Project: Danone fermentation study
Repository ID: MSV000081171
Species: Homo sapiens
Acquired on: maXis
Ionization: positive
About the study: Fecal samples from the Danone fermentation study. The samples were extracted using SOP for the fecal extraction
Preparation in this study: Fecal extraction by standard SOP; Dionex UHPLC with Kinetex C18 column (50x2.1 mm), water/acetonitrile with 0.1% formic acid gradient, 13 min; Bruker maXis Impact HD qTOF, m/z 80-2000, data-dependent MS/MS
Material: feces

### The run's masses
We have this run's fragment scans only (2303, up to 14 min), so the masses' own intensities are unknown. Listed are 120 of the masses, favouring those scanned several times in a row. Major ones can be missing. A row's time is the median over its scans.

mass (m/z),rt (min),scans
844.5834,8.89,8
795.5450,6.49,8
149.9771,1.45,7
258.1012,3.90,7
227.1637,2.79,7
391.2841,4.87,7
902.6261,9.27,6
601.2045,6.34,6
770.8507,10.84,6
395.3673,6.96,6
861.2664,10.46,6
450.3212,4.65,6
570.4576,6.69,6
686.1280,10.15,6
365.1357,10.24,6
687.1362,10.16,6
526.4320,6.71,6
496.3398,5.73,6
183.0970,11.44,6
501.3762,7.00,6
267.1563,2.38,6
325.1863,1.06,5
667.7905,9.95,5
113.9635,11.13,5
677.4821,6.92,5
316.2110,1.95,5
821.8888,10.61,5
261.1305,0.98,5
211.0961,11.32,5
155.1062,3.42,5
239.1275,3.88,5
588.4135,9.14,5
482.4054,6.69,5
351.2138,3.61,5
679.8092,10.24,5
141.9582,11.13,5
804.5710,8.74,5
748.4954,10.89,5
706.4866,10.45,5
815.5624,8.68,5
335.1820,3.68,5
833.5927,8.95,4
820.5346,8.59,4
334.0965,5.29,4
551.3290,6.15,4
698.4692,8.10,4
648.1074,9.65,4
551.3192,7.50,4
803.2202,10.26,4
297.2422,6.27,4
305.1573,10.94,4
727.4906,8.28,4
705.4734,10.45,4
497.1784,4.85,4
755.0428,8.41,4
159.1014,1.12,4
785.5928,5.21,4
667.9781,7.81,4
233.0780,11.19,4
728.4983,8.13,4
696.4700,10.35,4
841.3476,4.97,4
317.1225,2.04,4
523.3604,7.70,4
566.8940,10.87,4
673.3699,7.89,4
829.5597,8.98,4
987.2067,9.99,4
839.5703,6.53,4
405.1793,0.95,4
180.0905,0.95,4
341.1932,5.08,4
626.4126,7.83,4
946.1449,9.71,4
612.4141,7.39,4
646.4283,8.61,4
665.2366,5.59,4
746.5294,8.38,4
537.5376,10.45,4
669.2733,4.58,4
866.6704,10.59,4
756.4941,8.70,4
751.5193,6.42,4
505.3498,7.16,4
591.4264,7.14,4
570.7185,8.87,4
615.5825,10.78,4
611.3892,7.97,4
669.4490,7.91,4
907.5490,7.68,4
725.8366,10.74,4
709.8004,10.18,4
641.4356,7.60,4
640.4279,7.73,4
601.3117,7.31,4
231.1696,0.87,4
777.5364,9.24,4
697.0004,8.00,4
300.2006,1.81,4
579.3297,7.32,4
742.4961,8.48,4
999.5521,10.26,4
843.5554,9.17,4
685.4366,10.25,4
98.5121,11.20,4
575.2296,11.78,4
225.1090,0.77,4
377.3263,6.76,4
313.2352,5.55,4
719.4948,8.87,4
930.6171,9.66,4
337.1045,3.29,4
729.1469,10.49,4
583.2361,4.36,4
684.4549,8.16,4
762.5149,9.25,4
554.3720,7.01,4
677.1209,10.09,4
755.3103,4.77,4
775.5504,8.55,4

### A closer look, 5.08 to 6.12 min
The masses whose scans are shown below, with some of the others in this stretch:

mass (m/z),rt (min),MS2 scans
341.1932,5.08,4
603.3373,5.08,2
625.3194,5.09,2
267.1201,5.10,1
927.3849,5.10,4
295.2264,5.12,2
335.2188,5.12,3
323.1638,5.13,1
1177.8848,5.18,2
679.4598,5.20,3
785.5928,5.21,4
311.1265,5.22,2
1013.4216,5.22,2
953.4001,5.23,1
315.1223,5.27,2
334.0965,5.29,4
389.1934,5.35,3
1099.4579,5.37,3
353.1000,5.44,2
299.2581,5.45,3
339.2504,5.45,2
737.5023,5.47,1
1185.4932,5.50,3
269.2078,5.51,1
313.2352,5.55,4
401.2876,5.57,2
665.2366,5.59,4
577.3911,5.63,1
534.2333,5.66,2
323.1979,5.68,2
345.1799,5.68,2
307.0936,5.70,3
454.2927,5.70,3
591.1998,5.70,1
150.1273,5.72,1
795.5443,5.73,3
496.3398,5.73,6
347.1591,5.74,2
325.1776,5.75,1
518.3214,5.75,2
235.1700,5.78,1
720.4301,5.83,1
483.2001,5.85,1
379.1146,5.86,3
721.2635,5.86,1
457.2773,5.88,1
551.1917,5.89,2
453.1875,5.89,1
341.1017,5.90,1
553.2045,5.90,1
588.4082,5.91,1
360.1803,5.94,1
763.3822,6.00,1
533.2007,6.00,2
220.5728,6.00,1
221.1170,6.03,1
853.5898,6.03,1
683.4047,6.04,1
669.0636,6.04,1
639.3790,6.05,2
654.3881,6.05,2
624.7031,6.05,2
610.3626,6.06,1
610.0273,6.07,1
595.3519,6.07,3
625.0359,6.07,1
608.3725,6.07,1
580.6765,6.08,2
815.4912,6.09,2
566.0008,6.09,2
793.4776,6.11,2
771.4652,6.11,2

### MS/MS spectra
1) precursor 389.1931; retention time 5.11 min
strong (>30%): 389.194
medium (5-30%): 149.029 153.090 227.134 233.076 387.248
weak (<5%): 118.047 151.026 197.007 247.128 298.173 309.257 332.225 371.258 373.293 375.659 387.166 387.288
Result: Tentative composition C20H30NaO6+.

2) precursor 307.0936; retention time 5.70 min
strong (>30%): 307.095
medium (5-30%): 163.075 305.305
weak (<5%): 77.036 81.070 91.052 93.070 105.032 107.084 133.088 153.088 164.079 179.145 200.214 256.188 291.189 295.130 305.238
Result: Ion C17H16NaO4+, likely [M+Na]+ of C17H16O4; structure open.
Peak formulas, by exact mass: 81.070: C6H9+ | 93.070: C7H9+ | 105.032: C5H6NaO+ | 163.075: C10H11O2+ | 307.095: C17H16NaO4+ precursor
Candidates for C17H16O4 [M+Na]+, with the chance of each: Flavokawain b, COc1cc(O)c(C(=O)C=Cc2ccccc2)c(OC)c1: 22% | (2-acetyloxy-1-phenylethyl) benzoate, CC(=O)OCC(OC(=O)c1ccccc1)c1ccccc1: 4% | something else: 74%

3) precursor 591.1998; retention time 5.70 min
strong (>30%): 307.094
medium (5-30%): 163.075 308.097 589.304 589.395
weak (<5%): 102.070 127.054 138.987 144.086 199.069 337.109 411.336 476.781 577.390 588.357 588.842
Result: Comes out with scan 2, and the two masses fit one molecule, C17H16O4, as [M+Na]+ there and [2M+Na]+ here. That would make the ion C34H32NaO8+.
Peak formulas, by exact mass: 163.075: C10H11O2+ | 307.094: C17H16NaO4+

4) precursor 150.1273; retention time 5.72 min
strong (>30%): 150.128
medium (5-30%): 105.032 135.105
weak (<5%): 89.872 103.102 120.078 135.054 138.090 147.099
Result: The ion is C10H16N+. This scan alone may not settle the call.

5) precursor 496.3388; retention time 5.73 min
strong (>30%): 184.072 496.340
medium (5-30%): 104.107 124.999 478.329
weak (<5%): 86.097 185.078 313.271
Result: [M+H]+ of LPC 16:0, C24H50NO7P (rule-based lipid annotation).
Peak formulas, by exact mass: 86.097: C5H12N+ | 104.107: C5H14NO+ | 184.072: C5H15NO4P+ | 478.329: C24H49NO6P+ (H2O lost) | 496.340: C24H51NO7P+ precursor

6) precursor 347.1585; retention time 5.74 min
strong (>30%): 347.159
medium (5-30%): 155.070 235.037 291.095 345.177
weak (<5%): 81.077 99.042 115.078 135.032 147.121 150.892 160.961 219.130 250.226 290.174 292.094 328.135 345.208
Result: Tentative composition C14H29NaO6P+. This scan alone may not settle the call.

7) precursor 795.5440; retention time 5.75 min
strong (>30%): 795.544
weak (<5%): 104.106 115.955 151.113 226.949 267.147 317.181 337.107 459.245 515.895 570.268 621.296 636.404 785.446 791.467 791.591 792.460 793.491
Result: Tentative composition C39H80NaO14+. This ion alone may not settle the call.

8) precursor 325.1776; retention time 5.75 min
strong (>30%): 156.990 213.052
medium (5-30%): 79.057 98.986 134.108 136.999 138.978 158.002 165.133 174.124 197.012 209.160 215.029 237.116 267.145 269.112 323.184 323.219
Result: Tentative composition C14H30O6P+. This scan alone may not settle the call.
Peak formulas, by exact mass: 136.999: C3H6O4P+ | 138.978: C2H4O5P+ | 156.990: C2H6O6P+ | 213.052: C6H14O6P+

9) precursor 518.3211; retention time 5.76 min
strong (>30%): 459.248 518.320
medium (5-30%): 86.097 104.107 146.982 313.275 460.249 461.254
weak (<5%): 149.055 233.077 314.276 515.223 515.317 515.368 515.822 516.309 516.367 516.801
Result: Elutes with scan 5, and the two masses fit one molecule, C24H50NO7P, as [M+H]+ there and [M+Na]+ here. A weak lead: LPC 16:0, C24H50NO7P, [M+Na]+.
Peak formulas, by exact mass: 86.097: C5H12N+ | 104.107: C5H14NO+ | 146.982: C2H5NaO4P+ | 459.248: C21H41NaO7P+ (C3H9N lost) | 518.320: C24H50NNaO7P+ precursor

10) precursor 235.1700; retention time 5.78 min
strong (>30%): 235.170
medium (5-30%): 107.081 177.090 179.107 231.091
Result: Tentatively 3,5-Ditert-butyl-4-hydroxybenzaldehyde, CC(C)(C)c1cc(C=O)cc(C(C)(C)C)c1O (C15H22O2, [M+H]+). This scan alone may not settle the call.
Peak formulas, by exact mass: 177.090: C11H13O2+ (C4H10 lost) | 179.107: C11H15O2+ (C4H8 lost) | 235.170: C15H23O2+ precursor
Candidates for C15H22O2 [M+H]+, with the chance of each: 3,5-Ditert-butyl-4-hydroxybenzaldehyde, CC(C)(C)c1cc(C=O)cc(C(C)(C)C)c1O: 65% | 3,5-Di-tert-butylsalicylaldehyde, CC(C)(C)c1cc(C=O)c(O)c(C(C)(C)C)c1: 3% | something else: 32%

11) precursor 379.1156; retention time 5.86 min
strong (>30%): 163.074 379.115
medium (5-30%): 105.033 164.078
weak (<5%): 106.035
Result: Tentative composition C20H20NaO6+. This scan alone may not settle the call.
Peak formulas, by exact mass: 105.033: C7H5O+ | 163.074: C10H11O2+ | 379.115: C20H20NaO6+ precursor

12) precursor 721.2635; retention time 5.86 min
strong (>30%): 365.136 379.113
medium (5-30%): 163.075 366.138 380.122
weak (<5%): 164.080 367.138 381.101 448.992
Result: Ranked ion formulas (unconfirmed): C34H45N2O13S+, score 0.22.

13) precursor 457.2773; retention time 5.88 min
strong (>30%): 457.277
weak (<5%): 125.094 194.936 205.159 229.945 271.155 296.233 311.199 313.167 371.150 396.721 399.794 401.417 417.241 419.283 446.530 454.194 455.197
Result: The ion is C22H42NaO8+. This ion alone may not settle the call.

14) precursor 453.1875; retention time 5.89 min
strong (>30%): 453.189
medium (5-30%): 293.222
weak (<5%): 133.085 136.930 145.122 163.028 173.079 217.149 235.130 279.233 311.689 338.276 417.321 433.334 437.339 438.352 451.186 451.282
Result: Tentative composition C24H30NaO7+. This scan alone may not settle the call.

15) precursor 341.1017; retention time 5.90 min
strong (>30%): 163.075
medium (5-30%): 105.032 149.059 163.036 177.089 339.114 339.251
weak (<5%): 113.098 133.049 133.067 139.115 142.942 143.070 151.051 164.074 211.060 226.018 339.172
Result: Tentative composition C19H17O6+. This scan alone may not settle the call.
Peak formulas, by exact mass: 105.032: C7H5O+ | 149.059: C9H9O2+ | 163.075: C10H11O2+

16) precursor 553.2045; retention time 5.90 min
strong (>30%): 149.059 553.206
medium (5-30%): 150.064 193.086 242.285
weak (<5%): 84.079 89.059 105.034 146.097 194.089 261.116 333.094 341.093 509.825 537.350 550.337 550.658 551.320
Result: Tentative composition C28H34NaO10+. This scan alone may not settle the call.
Peak formulas, by exact mass: 105.034: C7H5O+ | 149.059: C9H9O2+ | 193.086: C11H13O3+ | 333.094: C15H18NaO7+ | 553.206: C28H34NaO10+ precursor
Candidates for C28H34O10 [M+Na]+, with the chance of each: bis[2-(2-benzoyloxyethoxy)ethyl] hexanedioate, O=C(CCCCC(=O)OCCOCCOC(=O)c1ccccc1)OCCOCCOC(=O)c1ccccc1: 24% | something else: 76%

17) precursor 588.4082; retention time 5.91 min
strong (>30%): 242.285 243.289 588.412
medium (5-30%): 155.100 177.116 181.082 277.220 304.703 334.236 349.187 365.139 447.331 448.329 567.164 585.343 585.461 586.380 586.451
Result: Tentative composition C30H55N5NaO5+. This ion alone may not settle the call.

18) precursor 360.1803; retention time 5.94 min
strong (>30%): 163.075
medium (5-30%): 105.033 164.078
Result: Tentatively Di(propylene glycol) dibenzoate, CC(COCC(C)OC(=O)c1ccccc1)OC(=O)c1ccccc1 (C20H22O5, [M+NH4]+).
Peak formulas, by exact mass: 105.033: C7H5O+ | 163.075: C10H11O2+
Candidates for C20H22O5 [M+NH4]+, with the chance of each: Di(propylene glycol) dibenzoate, CC(COCC(C)OC(=O)c1ccccc1)OC(=O)c1ccccc1: 51% | 2-(2-benzoyloxypropoxy)propyl benzoate, CC(COC(=O)c1ccccc1)OCC(C)OC(=O)c1ccccc1: 14% | 2-(1-benzoyloxypropan-2-yloxy)propyl benzoate, CC(COC(=O)c1ccccc1)OC(C)COC(=O)c1ccccc1: 6% | 3-(3-benzoyloxypropoxy)propyl benzoate, O=C(OCCCOCCCOC(=O)c1ccccc1)c1ccccc1: 4% | something else: 25%

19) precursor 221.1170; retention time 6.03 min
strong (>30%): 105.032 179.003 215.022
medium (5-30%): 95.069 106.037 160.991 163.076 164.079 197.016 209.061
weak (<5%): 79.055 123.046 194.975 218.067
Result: Tentative composition C13H17O3+. This scan alone may not settle the call. Some main peaks are unassigned, so the spectrum may be mixed.

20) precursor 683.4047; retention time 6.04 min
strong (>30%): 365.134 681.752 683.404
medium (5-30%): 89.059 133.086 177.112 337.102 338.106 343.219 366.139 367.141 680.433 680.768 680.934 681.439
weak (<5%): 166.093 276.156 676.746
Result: Tentative composition C42H55N2O6+. This ion alone may not settle the call.

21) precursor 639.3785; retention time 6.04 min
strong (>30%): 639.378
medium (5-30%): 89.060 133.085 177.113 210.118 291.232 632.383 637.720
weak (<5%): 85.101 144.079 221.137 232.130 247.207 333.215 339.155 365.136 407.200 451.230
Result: Fragments with one fitting formula: 89.060 C4H9O2+, 85.101 C6H13+. Commonly read as 89.060 (polyethylene glycol unit), though other structures fit.

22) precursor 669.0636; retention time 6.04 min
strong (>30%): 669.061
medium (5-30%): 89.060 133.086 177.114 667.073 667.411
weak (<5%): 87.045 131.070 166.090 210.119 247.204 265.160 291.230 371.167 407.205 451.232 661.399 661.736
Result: Fragments with one fitting formula: 131.070 C6H11O3+, 89.060 C4H9O2+. Commonly read as 89.060 (polyethylene glycol unit), though other structures fit.

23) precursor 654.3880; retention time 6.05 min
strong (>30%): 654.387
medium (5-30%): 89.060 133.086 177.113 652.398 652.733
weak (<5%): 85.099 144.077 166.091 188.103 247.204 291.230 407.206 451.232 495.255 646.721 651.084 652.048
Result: Fragments with one fitting formula: 144.077 C5H10N3O2+, 133.086 C6H13O3+, 89.060 C4H9O2+. Commonly read as 133.086 (polyethylene glycol unit), 89.060 (polyethylene glycol unit), though other structures fit.

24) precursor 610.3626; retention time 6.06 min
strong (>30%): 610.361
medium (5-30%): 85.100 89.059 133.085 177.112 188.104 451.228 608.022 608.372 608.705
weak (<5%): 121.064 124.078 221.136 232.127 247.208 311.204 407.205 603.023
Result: Fragments with one fitting formula: 133.085 C6H13O3+, 89.059 C4H9O2+. Commonly read as 133.085 (polyethylene glycol unit), 89.059 (polyethylene glycol unit), though other structures fit.

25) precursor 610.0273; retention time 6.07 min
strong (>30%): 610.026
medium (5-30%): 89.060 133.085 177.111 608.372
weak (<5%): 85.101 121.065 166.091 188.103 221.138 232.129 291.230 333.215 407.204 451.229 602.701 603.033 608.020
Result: Fragments with one fitting formula: 133.085 C6H13O3+, 121.065 C8H9O+, 89.060 C4H9O2+, 85.101 C6H13+. Commonly read as 133.085 (polyethylene glycol unit), 89.060 (polyethylene glycol unit), though other structures fit.

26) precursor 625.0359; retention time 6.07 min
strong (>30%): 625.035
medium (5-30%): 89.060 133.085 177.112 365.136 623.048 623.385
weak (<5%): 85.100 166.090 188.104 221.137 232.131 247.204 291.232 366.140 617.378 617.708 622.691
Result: Fragments with one fitting formula: 89.060 C4H9O2+. Commonly read as 89.060 (polyethylene glycol unit), though other structures fit.

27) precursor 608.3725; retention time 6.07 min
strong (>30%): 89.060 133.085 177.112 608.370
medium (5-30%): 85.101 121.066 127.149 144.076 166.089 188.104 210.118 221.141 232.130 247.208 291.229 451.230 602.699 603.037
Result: Fragments with one fitting formula: 144.076 C5H10N3O2+, 133.085 C6H13O3+, 89.060 C4H9O2+, 85.101 C6H13+. Commonly read as 133.085 (polyethylene glycol unit), 89.060 (polyethylene glycol unit), though other structures fit.

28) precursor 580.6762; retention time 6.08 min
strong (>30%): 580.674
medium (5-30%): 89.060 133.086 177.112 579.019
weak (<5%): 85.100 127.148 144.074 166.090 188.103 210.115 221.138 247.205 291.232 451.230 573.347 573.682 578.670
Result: Fragments with one fitting formula: 133.086 C6H13O3+, 127.148 C9H19+, 89.060 C4H9O2+. Commonly read as 133.086 (polyethylene glycol unit), 89.060 (polyethylene glycol unit), though other structures fit.

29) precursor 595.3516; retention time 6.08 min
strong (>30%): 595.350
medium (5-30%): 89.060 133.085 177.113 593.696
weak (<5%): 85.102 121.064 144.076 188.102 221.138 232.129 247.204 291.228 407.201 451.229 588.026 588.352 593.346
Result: Fragments with one fitting formula: 121.064 C8H9O+, 89.060 C4H9O2+. Commonly read as 89.060 (polyethylene glycol unit), though other structures fit.

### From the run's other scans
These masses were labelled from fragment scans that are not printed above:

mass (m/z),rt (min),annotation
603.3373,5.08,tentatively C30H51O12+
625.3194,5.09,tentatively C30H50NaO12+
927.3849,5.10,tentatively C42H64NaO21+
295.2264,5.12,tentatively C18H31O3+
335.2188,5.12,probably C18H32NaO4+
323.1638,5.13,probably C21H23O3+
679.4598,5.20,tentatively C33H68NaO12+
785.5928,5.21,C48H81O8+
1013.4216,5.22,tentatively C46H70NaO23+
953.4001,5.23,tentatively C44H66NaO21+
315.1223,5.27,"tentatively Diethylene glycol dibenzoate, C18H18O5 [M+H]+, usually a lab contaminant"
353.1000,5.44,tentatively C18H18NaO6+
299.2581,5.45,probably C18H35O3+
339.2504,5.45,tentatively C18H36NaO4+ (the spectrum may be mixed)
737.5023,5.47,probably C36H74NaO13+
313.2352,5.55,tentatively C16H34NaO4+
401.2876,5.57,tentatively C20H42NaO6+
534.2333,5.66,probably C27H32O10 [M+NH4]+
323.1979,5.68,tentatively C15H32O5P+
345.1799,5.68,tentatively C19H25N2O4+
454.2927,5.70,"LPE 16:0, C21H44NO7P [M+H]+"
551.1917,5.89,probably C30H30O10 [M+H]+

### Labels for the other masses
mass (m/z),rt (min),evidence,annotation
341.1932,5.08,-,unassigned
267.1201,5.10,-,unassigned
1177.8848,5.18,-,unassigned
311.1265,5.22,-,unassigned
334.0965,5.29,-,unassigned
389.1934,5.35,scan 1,tentatively C20H30NaO6+
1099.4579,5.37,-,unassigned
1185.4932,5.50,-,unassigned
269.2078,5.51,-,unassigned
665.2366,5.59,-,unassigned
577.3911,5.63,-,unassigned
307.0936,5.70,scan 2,probably C17H16O4 [M+Na]+
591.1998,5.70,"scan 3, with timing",probably [2M+Na]+ of the molecule that gives 307.0936 (C17H16O4)
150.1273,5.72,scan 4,probably C10H16N+
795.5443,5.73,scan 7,tentatively C39H80NaO14+
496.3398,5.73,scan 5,"LPC 16:0, C24H50NO7P [M+H]+"
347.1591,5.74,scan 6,tentatively C14H29NaO6P+
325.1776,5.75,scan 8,tentatively C14H30O6P+
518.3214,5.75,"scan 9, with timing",probably [M+Na]+ of the molecule that gives 496.3398 (LPC 16:0)
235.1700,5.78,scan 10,"tentatively 3,5-Ditert-butyl-4-hydroxybenzaldehyde, C15H22O2 [M+H]+, usually a lab contaminant"
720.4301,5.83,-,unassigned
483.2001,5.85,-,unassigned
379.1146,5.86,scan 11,tentatively C20H20NaO6+
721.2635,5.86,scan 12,unassigned
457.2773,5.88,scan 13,probably C22H42NaO8+
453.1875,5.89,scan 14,tentatively C24H30NaO7+
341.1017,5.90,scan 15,tentatively C19H17O6+
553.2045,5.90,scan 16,tentatively C28H34NaO10+
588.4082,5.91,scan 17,tentatively C30H55N5NaO5+
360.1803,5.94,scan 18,"tentatively Di(propylene glycol) dibenzoate, C20H22O5 [M+NH4]+, usually a lab contaminant"
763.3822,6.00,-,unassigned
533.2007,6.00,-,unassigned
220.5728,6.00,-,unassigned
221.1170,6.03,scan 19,tentatively C13H17O3+ (the spectrum may be mixed)
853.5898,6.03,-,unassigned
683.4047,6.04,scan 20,tentatively C42H55N2O6+
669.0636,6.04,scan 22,unassigned
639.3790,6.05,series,"likely an ethoxylated polymer, one of a series 44.026 Da apart in neutral mass"
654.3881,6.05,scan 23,unassigned
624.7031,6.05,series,"likely an ethoxylated polymer, one of a series 44.026 Da apart in neutral mass"
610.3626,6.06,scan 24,unassigned
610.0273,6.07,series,"likely an ethoxylated polymer, one of a series 44.026 Da apart in neutral mass"
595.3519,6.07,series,"likely an ethoxylated polymer, one of a series 44.026 Da apart in neutral mass"
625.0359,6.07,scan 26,unassigned
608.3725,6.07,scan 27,unassigned
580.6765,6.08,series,"likely an ethoxylated polymer, one of a series 44.026 Da apart in neutral mass"
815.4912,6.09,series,"likely an ethoxylated polymer, one of a series 44.026 Da apart in neutral mass"
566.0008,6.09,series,"likely an ethoxylated polymer, one of a series 44.026 Da apart in neutral mass"
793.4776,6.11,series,"likely an ethoxylated polymer, one of a series 44.026 Da apart in neutral mass"
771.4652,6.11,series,"likely an ethoxylated polymer, one of a series 44.026 Da apart in neutral mass"

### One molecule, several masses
- At 5.70 min, 2 masses probably come from one molecule, C17H16O4: 307.0936 [M+Na]+ and 591.1998 [2M+Na]+.
- At 5.73 min, 2 masses probably come from one molecule, LPC 16:0 (C24H50NO7P): 496.3398 [M+H]+ and 518.3214 [M+Na]+.